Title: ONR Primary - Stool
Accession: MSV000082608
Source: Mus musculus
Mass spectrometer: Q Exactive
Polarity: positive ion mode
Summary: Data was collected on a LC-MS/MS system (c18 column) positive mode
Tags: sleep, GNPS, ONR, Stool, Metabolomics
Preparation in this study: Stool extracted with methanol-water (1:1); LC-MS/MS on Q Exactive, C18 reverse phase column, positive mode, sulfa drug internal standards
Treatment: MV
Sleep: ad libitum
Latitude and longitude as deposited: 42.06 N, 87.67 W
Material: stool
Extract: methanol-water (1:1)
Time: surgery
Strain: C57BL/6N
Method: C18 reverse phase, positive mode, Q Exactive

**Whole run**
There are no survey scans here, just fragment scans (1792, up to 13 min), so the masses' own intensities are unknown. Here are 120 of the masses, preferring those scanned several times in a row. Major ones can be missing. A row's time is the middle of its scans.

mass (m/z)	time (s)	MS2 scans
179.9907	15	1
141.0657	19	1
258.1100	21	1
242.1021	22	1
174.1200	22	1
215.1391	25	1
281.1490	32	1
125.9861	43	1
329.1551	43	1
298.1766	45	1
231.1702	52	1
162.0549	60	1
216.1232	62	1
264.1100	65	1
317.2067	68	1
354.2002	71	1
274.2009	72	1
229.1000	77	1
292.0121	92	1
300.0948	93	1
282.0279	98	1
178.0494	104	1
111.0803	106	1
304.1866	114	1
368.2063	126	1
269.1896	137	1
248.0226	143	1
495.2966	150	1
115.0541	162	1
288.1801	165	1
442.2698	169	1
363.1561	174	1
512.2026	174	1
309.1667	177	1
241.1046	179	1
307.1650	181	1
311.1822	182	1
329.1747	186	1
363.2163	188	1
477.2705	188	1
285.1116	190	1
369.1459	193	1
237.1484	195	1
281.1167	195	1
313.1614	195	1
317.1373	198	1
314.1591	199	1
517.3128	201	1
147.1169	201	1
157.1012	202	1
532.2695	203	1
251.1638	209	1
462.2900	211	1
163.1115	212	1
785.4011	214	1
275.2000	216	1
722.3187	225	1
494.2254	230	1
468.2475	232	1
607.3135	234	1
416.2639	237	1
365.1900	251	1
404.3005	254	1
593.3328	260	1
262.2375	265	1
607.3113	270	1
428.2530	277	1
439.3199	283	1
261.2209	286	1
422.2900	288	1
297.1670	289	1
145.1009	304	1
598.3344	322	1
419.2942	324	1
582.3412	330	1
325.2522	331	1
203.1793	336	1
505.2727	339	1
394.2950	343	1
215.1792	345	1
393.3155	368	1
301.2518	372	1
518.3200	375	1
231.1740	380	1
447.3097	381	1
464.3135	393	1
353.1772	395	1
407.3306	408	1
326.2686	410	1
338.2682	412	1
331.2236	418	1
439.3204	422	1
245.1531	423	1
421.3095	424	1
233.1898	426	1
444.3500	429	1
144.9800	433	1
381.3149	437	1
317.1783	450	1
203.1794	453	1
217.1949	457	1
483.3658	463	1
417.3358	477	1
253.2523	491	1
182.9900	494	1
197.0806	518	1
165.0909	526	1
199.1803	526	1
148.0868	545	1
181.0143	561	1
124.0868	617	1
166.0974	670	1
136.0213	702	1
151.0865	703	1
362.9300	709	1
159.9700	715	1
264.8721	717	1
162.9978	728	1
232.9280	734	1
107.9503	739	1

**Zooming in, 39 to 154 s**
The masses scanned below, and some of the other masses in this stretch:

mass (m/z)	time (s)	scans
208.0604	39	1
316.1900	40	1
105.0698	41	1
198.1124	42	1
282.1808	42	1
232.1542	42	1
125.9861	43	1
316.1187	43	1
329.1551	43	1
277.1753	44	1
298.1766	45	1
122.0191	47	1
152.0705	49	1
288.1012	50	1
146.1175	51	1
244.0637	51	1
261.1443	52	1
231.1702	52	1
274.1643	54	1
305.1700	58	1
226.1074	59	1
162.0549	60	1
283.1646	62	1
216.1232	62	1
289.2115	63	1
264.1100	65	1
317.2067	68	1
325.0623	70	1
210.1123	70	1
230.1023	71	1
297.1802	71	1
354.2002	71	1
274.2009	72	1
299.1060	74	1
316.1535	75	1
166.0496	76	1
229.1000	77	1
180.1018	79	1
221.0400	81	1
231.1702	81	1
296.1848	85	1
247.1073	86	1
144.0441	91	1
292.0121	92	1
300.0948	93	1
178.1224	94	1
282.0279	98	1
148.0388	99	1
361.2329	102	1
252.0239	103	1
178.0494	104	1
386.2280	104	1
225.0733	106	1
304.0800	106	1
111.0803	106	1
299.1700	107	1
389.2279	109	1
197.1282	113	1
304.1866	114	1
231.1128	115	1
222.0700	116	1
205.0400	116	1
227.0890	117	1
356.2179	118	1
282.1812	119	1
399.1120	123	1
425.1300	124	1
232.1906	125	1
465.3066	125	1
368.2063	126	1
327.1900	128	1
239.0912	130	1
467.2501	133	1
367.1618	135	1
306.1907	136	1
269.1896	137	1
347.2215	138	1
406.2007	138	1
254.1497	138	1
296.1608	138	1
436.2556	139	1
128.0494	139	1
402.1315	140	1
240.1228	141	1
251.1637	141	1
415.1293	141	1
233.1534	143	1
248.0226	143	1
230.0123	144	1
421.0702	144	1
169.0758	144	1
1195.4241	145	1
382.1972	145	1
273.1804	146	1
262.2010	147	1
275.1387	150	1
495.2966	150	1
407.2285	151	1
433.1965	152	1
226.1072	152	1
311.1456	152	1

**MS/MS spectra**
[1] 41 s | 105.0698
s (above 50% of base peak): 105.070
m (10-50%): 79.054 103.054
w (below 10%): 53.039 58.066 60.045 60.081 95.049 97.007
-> Ion formula C8H9+; adduct and structure open.
Peaks:
- 53.039: C4H5+
- 79.054: C6H7+
- 105.070: precursor

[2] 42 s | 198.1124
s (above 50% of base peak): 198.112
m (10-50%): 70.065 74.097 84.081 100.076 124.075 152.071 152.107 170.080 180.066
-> C10H16NO3+; most likely C10H15NO3 as [M+H]+. No structure assigned.
Peaks:
- 70.065: C4H8N+
- 74.097: C4H12N+
- 84.081: C5H10N+
- 100.076: C5H10NO+
- 124.075: C7H10NO+
- 152.071: C8H10NO2+
- 152.107: C9H14NO+
- 170.080: C8H12NO3+
- 198.112: precursor

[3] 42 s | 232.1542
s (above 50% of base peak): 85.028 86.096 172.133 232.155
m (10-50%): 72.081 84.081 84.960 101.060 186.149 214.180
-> Ion formula C11H22NO4+; adduct and structure open.
Peaks:
- 72.081: C4H10N+
- 84.081: C5H10N+
- 85.028: C4H5O2+
- 86.096: C5H12N+
- 101.060: C5H9O2+
- 172.133: C9H18NO2+
- 186.149: C10H20NO2+
- 232.155: precursor

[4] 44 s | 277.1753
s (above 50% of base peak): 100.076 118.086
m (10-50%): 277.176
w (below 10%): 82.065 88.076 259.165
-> C12H25N2O5+; most likely C12H24N2O5 as [M+H]+. No structure assigned. Class: Carboxylic acids and derivatives.
Peaks:
- 82.065: C5H8N+
- 88.076: C4H10NO+
- 100.076: C5H10NO+
- 118.086: C5H12NO2+
- 259.165: C12H23N2O4+
- 277.176: precursor

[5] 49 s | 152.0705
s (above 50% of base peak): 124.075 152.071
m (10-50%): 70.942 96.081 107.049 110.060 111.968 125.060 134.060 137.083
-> Ion formula C8H10NO2+; adduct and structure open.
Peaks:
- 96.081: C6H10N+
- 107.049: C7H7O+
- 110.060: C6H8NO+
- 124.075: C7H10NO+
- 125.060: C7H9O2+
- 134.060: C8H8NO+
- 152.071: precursor

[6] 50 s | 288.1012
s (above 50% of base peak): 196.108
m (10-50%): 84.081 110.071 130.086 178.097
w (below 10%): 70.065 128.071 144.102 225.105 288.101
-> Candidate ion formulas, none certain: C11H18N3O4S+ 0.83. Top candidate: [M+H]+ of C11H17N3O4S. Under C11H18N3O4S+: peaks explained: 196.108 C9H14N3O2+, 178.097 C9H12N3O+, 144.102 C7H14NO2+, 130.086 C6H12NO2+, 128.071 C6H10NO2+, 110.071 C5H8N3+, 84.081 C5H10N+, 70.065 C4H8N+. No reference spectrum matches.

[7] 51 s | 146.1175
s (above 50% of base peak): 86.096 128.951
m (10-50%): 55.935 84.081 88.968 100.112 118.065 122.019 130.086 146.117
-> Ion formula C7H16NO2+; adduct and structure open.
Peaks:
- 84.081: C5H10N+
- 86.096: C5H12N+
- 100.112: C6H14N+
- 130.086: C6H12NO2+
- 146.117: precursor

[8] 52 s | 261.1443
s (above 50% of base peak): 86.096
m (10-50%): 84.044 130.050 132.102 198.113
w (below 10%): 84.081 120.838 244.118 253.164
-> Level 2: gamma-Glutamylleucine | C11H20N2O5 | [M+H]+ | CC(C)CC(NC(=O)CCC(N)C(=O)O)C(=O)O No standard was run, so an isomer is possible.
Peaks:
- 84.044: C4H6NO+
- 86.096: C5H12N+
- 130.050: C5H8NO3+
- 132.102: C6H14NO2+
- 198.113: C10H16NO3+
- 244.118: C11H18NO5+

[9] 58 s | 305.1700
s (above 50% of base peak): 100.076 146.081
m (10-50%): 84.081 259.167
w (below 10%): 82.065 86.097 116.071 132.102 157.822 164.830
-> C13H25N2O6+; most likely C13H24N2O6 as [M+H]+. No structure assigned. Class: Carboxylic acids and derivatives.
Peaks:
- 82.065: C5H8N+
- 84.081: C5H10N+
- 86.097: C5H12N+
- 100.076: C5H10NO+
- 116.071: C5H10NO2+
- 132.102: C6H14NO2+
- 146.081: C6H12NO3+
Candidates for C13H24N2O6 [M+H]+, with the chance of each:
- CCC(C)C(NC(=O)C(NC(C)C(=O)O)C(C)O)C(=O)O (in silico) (5%)
- CCC(C)C(NC(=O)C(C)NC(C(=O)O)C(C)O)C(=O)O (in silico) (5%)
- other (90%)

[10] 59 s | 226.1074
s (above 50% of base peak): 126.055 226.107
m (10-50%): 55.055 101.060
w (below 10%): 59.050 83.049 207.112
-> C11H16NO4+; most likely C11H15NO4 as [M+H]+. No structure assigned.
Peaks:
- 55.055: C4H7+
- 59.050: C3H7O+
- 83.049: C5H7O+
- 101.060: C5H9O2+
- 126.055: C6H8NO2+
- 226.107: precursor
Candidates for C11H15NO4 [M+H]+, with the chance of each:
- 5-(3-hydroxy-2-methyl-4-oxo-1-pyridinyl)pentanoic acid, Cc1c(O)c(=O)ccn1CCCCC(=O)O (17%)
- Cc1cc(O)cc(=O)n1CCCCC(=O)O (in silico) (6%)
- other (77%)

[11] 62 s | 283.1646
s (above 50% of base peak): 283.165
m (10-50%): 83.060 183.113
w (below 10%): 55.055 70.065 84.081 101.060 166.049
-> Tentative composition C14H23N2O4+.
Peaks:
- 55.055: C4H7+
- 83.060: C4H7N2+
- 101.060: C5H9O2+
- 183.113: C9H15N2O2+
- 283.165: precursor
Candidates for C14H23N2O4 [M]+, with the chance of each:
- Cc1n(CCCCC(=O)O)cc[n+]1CCCCC(=O)O (in silico) (16%)
- other (84%)

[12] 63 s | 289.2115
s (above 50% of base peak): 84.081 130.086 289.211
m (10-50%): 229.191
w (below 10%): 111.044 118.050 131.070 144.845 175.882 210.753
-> C14H29N2O4+; most likely C14H28N2O4 as [M+H]+. No structure assigned.
Peaks:
- 84.081: C5H10N+
- 111.044: C6H7O2+
- 118.050: C4H8NO3+
- 130.086: C6H12NO2+
- 131.070: C6H11O3+
- 229.191: C12H25N2O2+
- 289.211: precursor

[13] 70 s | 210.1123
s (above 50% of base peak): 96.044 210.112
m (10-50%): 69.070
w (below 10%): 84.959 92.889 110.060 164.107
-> Tentative composition C11H16NO3+.
Peaks:
- 69.070: C5H9+
- 96.044: C5H6NO+
- 110.060: C6H8NO+
- 210.112: precursor
Candidates for C11H15NO3 [M+H]+, with the chance of each:
- 6-(4-oxo-1-pyridinyl)hexanoic acid, O=C(O)CCCCCn1ccc(=O)cc1 (11%)
- 6-pyridin-3-yloxyhexanoic acid, O=C(O)CCCCCOc1cccnc1 (5%)
- other (84%)

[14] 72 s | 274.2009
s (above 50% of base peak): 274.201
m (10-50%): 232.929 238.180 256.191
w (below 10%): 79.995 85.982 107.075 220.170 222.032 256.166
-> Ion formula C14H28NO4+; adduct and structure open.
Peaks:
- 220.170: C14H22NO+
- 238.180: C14H24NO2+
- 256.191: C14H26NO3+
- 274.201: precursor

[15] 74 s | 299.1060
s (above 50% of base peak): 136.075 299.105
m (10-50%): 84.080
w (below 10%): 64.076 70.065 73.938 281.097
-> Fragments with one fitting formula: 136.075 C8H10NO+, 84.080 C5H10N+, 70.065 C4H8N+. Commonly read as 136.075 (tyrosine immonium), though other structures fit. No formula scored well. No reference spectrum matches.

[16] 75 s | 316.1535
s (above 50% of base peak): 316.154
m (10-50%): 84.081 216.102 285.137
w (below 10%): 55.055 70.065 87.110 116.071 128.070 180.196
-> Ion formula C18H22NO4+; adduct and structure open.
Peaks:
- 55.055: C4H7+
- 70.065: C4H8N+
- 84.081: C5H10N+
- 116.071: C5H10NO2+
- 128.070: C6H10NO2+
- 216.102: C13H14NO2+
- 285.137: C17H19NO3+•
- 316.154: precursor

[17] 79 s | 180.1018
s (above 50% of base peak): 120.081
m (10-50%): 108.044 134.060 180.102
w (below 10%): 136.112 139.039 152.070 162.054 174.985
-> C10H14NO2+; most likely C10H13NO2 as [M+H]+. No structure assigned.
Peaks:
- 108.044: C6H6NO+
- 120.081: C8H10N+
- 134.060: C8H8NO+
- 136.112: C9H14N+
- 152.070: C8H10NO2+
- 180.102: precursor
Candidates for C10H13NO2 [M+H]+, with the chance of each:
- N-[4-(2-hydroxyethyl)phenyl]acetamide, CC(=O)Nc1ccc(CCO)cc1 (6%)
- Methyl l-phenylalaninate, COC(=O)C(N)Cc1ccccc1 (4%)
- other (90%)

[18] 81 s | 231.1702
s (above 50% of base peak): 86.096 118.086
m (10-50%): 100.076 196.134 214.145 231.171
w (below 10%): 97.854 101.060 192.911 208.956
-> C11H23N2O3+; most likely C11H22N2O3 as [M+H]+. No structure assigned.
Peaks:
- 86.096: C5H12N+
- 100.076: C5H10NO+
- 101.060: C5H9O2+
- 118.086: C5H12NO2+
- 196.134: C11H18NO2+
- 214.145: C11H20NO3+
- 231.171: precursor

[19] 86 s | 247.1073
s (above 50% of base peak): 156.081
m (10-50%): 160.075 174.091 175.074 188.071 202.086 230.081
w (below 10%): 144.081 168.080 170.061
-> C13H15N2O3+; most likely C13H14N2O3 as [M+H]+. No structure assigned.
Peaks:
- 144.081: C10H10N+
- 156.081: C11H10N+
- 160.075: C10H10NO+
- 168.080: C12H10N+
- 170.061: C11H8NO+
- 174.091: C11H12NO+
- 188.071: C11H10NO2+
- 202.086: C12H12NO2+
- 230.081: C13H12NO3+
Candidates for C13H14N2O3 [M+H]+, with the chance of each:
- O=C(O)C1Cc2c([nH]c3ccccc23)C(CO)N1 (36%)
- N-Acetyltryptophan, CC(=O)NC(Cc1c[nH]c2ccccc12)C(=O)O (4%)
- other (60%)

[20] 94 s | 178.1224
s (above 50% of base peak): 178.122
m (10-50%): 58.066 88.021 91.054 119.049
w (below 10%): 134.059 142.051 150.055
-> Ion formula C11H16NO+; adduct and structure open.
Peaks:
- 58.066: C3H8N+
- 91.054: C7H7+
- 119.049: C8H7O+
- 134.059: C8H8NO+
- 178.122: precursor
Candidates for C11H16NO [M]+, with the chance of each:
- trimethyl(phenacyl)azanium, C[N+](C)(C)CC(=O)c1ccccc1 (52%)
- other (48%)

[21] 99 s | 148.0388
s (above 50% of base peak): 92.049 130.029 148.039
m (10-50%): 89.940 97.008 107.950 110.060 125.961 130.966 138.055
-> Ion formula C8H6NO2+; adduct and structure open.
Peaks:
- 92.049: C6H6N+
- 148.039: precursor
Candidates for C8H7NO3 [M+H-H2O]+, with the chance of each:
- Formylanthranilic acid, O=CNc1ccccc1C(=O)O (24%)
- Isatinic acid, Nc1ccccc1C(=O)C(=O)O (3%)
- other (73%)

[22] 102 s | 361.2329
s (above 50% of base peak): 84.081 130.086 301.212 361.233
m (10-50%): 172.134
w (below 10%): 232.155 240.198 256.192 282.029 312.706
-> C17H33N2O6+; most likely C17H32N2O6 as [M+H]+. No structure assigned.
Peaks:
- 84.081: C5H10N+
- 130.086: C6H12NO2+
- 172.134: C9H18NO2+
- 301.212: C15H29N2O4+
- 361.233: precursor

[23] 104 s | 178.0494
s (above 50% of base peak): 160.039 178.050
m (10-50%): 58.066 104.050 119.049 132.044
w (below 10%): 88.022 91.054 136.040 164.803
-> Ion formula C9H8NO3+; adduct and structure open.
Peaks:
- 91.054: C7H7+
- 104.050: C7H6N+
- 119.049: C8H7O+
- 132.044: C8H6NO+
- 136.040: C7H6NO2+
- 160.039: C9H6NO2+
- 178.050: precursor

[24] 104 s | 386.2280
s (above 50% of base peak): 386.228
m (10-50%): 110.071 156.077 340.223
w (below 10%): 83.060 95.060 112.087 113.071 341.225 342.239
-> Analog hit: a known compound | CCCCCC(C)NC(Cc1cnc[nH]1)C(=O)O | [M+H]+ | delta +132.0423 | +C5H8O4. That gives C18H31N3O6 ([M+H]+).
Peaks:
- 83.060: C4H7N2+
- 95.060: C5H7N2+
- 110.071: C5H8N3+
- 112.087: C5H10N3+
- 156.077: C6H10N3O2+
- 340.223: C17H30N3O4+
- 342.239: C17H32N3O4+
- 386.228: precursor

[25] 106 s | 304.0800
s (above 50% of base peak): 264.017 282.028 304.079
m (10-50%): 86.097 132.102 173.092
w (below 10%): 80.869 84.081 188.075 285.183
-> Fragments with one fitting formula: 173.092 C7H13N2O3+, 132.102 C6H14NO2+, 86.097 C5H12N+, 84.081 C5H10N+. Commonly read as 86.097 (leucine or isoleucine immonium), though other structures fit. No formula scored well. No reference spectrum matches.

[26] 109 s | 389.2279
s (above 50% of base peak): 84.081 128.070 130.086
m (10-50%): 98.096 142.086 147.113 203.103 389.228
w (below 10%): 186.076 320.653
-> C18H33N2O7+; most likely C18H32N2O7 as [M+H]+. No structure assigned.
Peaks:
- 84.081: C5H10N+
- 98.096: C6H12N+
- 128.070: C6H10NO2+
- 130.086: C6H12NO2+
- 142.086: C7H12NO2+
- 147.113: C6H15N2O2+
- 186.076: C8H12NO4+
- 203.103: C8H15N2O4+
- 389.228: precursor

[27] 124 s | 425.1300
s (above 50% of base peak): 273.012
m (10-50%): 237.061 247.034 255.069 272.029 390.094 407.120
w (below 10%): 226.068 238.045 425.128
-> Losses from the precursor: H2O to 407.120, H2O + NH3 to 390.094. Candidate ion formulas, none certain: C18H25N4O4S2+ 0.11. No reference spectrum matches.

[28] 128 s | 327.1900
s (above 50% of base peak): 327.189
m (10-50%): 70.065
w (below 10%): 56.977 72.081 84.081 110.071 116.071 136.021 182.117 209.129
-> Fragments with one fitting formula: 116.071 C5H10NO2+, 110.071 C5H8N3+, 84.081 C5H10N+, 72.081 C4H10N+, 70.065 C4H8N+. Commonly read as 110.071 (histidine immonium), 84.081 (lysine or pipecolate immonium), 70.065 (proline immonium), though other structures fit. Candidate ion formulas, none certain: C16H27N2O5+ 0.21. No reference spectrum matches.

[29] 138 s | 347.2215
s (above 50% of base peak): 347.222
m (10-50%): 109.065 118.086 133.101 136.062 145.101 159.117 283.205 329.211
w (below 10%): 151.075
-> Losses from the precursor: H2O to 329.211, CH2O2 + H2O to 283.205. Fragments with one fitting formula: 159.117 C12H15+, 145.101 C11H13+, 136.062 C5H6N5+, 133.101 C10H13+, 118.086 C5H12NO2+, 109.065 C7H9O+. Commonly read as 136.062 (protonated adenine), though other structures fit. No formula scored well. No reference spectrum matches.

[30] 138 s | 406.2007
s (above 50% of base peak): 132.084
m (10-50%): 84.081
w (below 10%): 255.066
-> Tentative composition C17H32N3O6S+.
Peaks:
- 84.081: C5H10N+
- 132.084: C6H14NS+
Candidates for C17H31N3O6S [M+H]+, with the chance of each:
- CSCCC(C(=O)NC(CCC(=O)O)C(=O)NC(C(=O)O)C(C)C)N(C)C (in silico) (13%)
- other (87%)

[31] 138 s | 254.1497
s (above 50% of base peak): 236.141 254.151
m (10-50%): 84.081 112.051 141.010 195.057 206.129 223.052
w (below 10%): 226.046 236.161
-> Tentative composition C12H20N3O3+. This scan alone may not settle the call.

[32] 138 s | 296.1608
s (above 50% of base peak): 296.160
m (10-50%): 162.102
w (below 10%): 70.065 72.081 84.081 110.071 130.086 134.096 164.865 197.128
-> Tentative composition C14H22N3O4+.
Peaks:
- 70.065: C4H8N+
- 72.081: C4H10N+
- 84.081: C5H10N+
- 110.071: C5H8N3+
- 130.086: C6H12NO2+
- 134.096: C9H12N+
- 162.102: C9H12N3+
- 197.128: C10H17N2O2+
- 296.160: precursor

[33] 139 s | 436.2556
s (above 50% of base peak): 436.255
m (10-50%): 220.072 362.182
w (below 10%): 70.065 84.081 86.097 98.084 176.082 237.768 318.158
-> Fragments with one fitting formula: 86.097 C5H12N+, 84.081 C5H10N+, 70.065 C4H8N+. Commonly read as 84.081 (lysine or pipecolate immonium), 70.065 (proline immonium), though other structures fit. No formula scored well. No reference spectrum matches.

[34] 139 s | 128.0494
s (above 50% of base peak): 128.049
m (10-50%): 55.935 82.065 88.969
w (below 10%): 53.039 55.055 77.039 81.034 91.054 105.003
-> Ion formula C9H6N+; adduct and structure open. Another ion of the same compound would help confirm this.

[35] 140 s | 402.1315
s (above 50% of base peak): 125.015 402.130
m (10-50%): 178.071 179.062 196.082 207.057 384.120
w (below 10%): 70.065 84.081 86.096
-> Losses from the precursor: H2O to 384.120. Candidate ion formulas, none certain: C17H25NO8P+ 0.85; C18H25ClNO7+ 0.09. Top candidate: [M+H]+ of C17H24NO8P. Under C17H25NO8P+: assigned ions: 384.120 C17H23NO7P+, 178.071 C6H12NO5+, 86.096 C5H12N+, 84.081 C5H10N+, 70.065 C4H8N+. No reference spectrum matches.

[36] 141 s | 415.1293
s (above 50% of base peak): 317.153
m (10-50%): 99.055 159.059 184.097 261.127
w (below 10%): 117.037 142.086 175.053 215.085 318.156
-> [M+H]+ of C14H27N2O8PS, probably CCC(=O)SCCNC(=O)CCNC(=O)C(O)C(C)(C)COP(=O)(O)O.
Peaks:
- 99.055: C4H7N2O+
- 117.037: C5H9OS+ (piece *CCSC(=O)CC)
- 142.086: C7H12NO2+
- 159.059: C6H11N2OS+
- 184.097: C9H14NO3+
- 215.085: C9H15N2O2S+
- 261.127: C11H21N2O3S+
- 317.153: C14H25N2O4S+ (piece *CC(C)(C)C(O)C(=O)NCCC(=O)NCCSC(=O)CC)
Candidates for C14H27N2O8PS [M+H]+, with the chance of each:
- CCC(=O)SCCNC(=O)CCNC(=O)C(O)C(C)(C)COP(=O)(O)O (75%)
- other (25%)

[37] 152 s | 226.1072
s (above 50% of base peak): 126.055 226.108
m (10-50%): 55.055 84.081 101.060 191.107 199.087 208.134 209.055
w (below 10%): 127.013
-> Tentative composition C11H16NO4+.
Peaks:
- 55.055: C4H7+
- 84.081: C5H10N+
- 101.060: C5H9O2+
- 126.055: C6H8NO2+
- 226.108: precursor

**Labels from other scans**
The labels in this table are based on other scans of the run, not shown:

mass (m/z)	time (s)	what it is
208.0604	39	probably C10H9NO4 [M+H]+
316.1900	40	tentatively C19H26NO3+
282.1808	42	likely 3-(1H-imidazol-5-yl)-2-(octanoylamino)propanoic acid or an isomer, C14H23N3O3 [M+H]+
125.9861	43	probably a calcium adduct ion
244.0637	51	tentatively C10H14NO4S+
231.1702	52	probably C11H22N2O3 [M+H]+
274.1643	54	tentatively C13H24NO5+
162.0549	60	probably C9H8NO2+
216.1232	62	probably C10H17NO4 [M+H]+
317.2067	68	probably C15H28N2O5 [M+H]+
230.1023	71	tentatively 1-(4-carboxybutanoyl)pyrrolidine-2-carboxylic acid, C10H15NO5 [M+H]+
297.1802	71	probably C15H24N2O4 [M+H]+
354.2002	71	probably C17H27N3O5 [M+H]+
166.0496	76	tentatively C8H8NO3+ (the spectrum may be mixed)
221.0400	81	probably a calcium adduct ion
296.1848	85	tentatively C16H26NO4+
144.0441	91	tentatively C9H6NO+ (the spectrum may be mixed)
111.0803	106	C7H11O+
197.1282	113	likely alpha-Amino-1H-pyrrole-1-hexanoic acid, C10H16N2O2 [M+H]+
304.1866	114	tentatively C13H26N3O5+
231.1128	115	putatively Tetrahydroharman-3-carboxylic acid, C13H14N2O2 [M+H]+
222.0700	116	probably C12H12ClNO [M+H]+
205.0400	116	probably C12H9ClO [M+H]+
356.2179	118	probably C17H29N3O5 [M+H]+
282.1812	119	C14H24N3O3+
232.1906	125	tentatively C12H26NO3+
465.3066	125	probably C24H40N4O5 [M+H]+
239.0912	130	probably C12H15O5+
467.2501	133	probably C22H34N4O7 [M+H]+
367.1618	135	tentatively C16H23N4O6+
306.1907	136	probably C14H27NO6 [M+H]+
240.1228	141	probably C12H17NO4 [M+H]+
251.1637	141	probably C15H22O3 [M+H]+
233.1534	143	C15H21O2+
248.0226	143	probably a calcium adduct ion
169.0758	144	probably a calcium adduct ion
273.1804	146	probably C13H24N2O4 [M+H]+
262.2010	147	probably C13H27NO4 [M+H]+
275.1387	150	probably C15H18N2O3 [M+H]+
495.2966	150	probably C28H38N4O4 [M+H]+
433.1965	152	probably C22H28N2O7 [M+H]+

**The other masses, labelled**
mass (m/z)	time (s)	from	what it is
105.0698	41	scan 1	C8H9+
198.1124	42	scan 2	probably C10H15NO3 [M+H]+
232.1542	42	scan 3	C11H22NO4+
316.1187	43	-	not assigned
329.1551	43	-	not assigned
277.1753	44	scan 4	probably C12H24N2O5 [M+H]+
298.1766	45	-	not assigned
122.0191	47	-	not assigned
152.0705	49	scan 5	C8H10NO2+
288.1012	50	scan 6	not assigned
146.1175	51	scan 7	C7H16NO2+
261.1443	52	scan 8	putatively gamma-Glutamylleucine or an isomer, C11H20N2O5 [M+H]+
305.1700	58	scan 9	probably C13H24N2O6 [M+H]+
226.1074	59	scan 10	probably C11H15NO4 [M+H]+
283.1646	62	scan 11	tentatively C14H23N2O4+
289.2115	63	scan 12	probably C14H28N2O4 [M+H]+
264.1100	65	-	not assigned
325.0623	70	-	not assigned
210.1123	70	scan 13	tentatively C11H16NO3+
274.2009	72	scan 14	C14H28NO4+
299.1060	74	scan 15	not assigned
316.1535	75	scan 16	C18H22NO4+
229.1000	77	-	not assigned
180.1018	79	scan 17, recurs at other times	probably C10H13NO2 [M+H]+ (perhaps background, or a peak's tail)
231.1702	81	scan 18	probably C11H22N2O3 [M+H]+
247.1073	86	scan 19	probably C13H14N2O3 [M+H]+
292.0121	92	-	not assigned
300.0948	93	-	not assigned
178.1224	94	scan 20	C11H16NO+
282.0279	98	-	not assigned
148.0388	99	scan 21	C8H6NO2+
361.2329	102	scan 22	probably C17H32N2O6 [M+H]+
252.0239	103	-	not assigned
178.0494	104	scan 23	C9H8NO3+
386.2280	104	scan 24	probably C18H31N3O6 [M+H]+
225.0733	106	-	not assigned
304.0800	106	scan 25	not assigned
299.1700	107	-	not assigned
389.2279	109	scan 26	probably C18H32N2O7 [M+H]+
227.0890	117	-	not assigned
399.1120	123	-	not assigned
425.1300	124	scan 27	not assigned
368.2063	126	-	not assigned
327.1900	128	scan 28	not assigned
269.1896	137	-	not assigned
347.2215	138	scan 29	not assigned
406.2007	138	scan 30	tentatively C17H32N3O6S+
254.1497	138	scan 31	tentatively C12H20N3O3+
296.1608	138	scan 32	tentatively C14H22N3O4+
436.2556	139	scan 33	not assigned
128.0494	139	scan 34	probably C9H6N+
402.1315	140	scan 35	not assigned
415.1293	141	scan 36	likely CCC(=O)SCCNC(=O)CCNC(=O)C(O)C(C)(C)COP(=O)(O)O, C14H27N2O8PS [M+H]+
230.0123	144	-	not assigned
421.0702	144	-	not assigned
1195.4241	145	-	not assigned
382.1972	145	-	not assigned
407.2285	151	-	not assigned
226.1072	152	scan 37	tentatively C11H16NO4+
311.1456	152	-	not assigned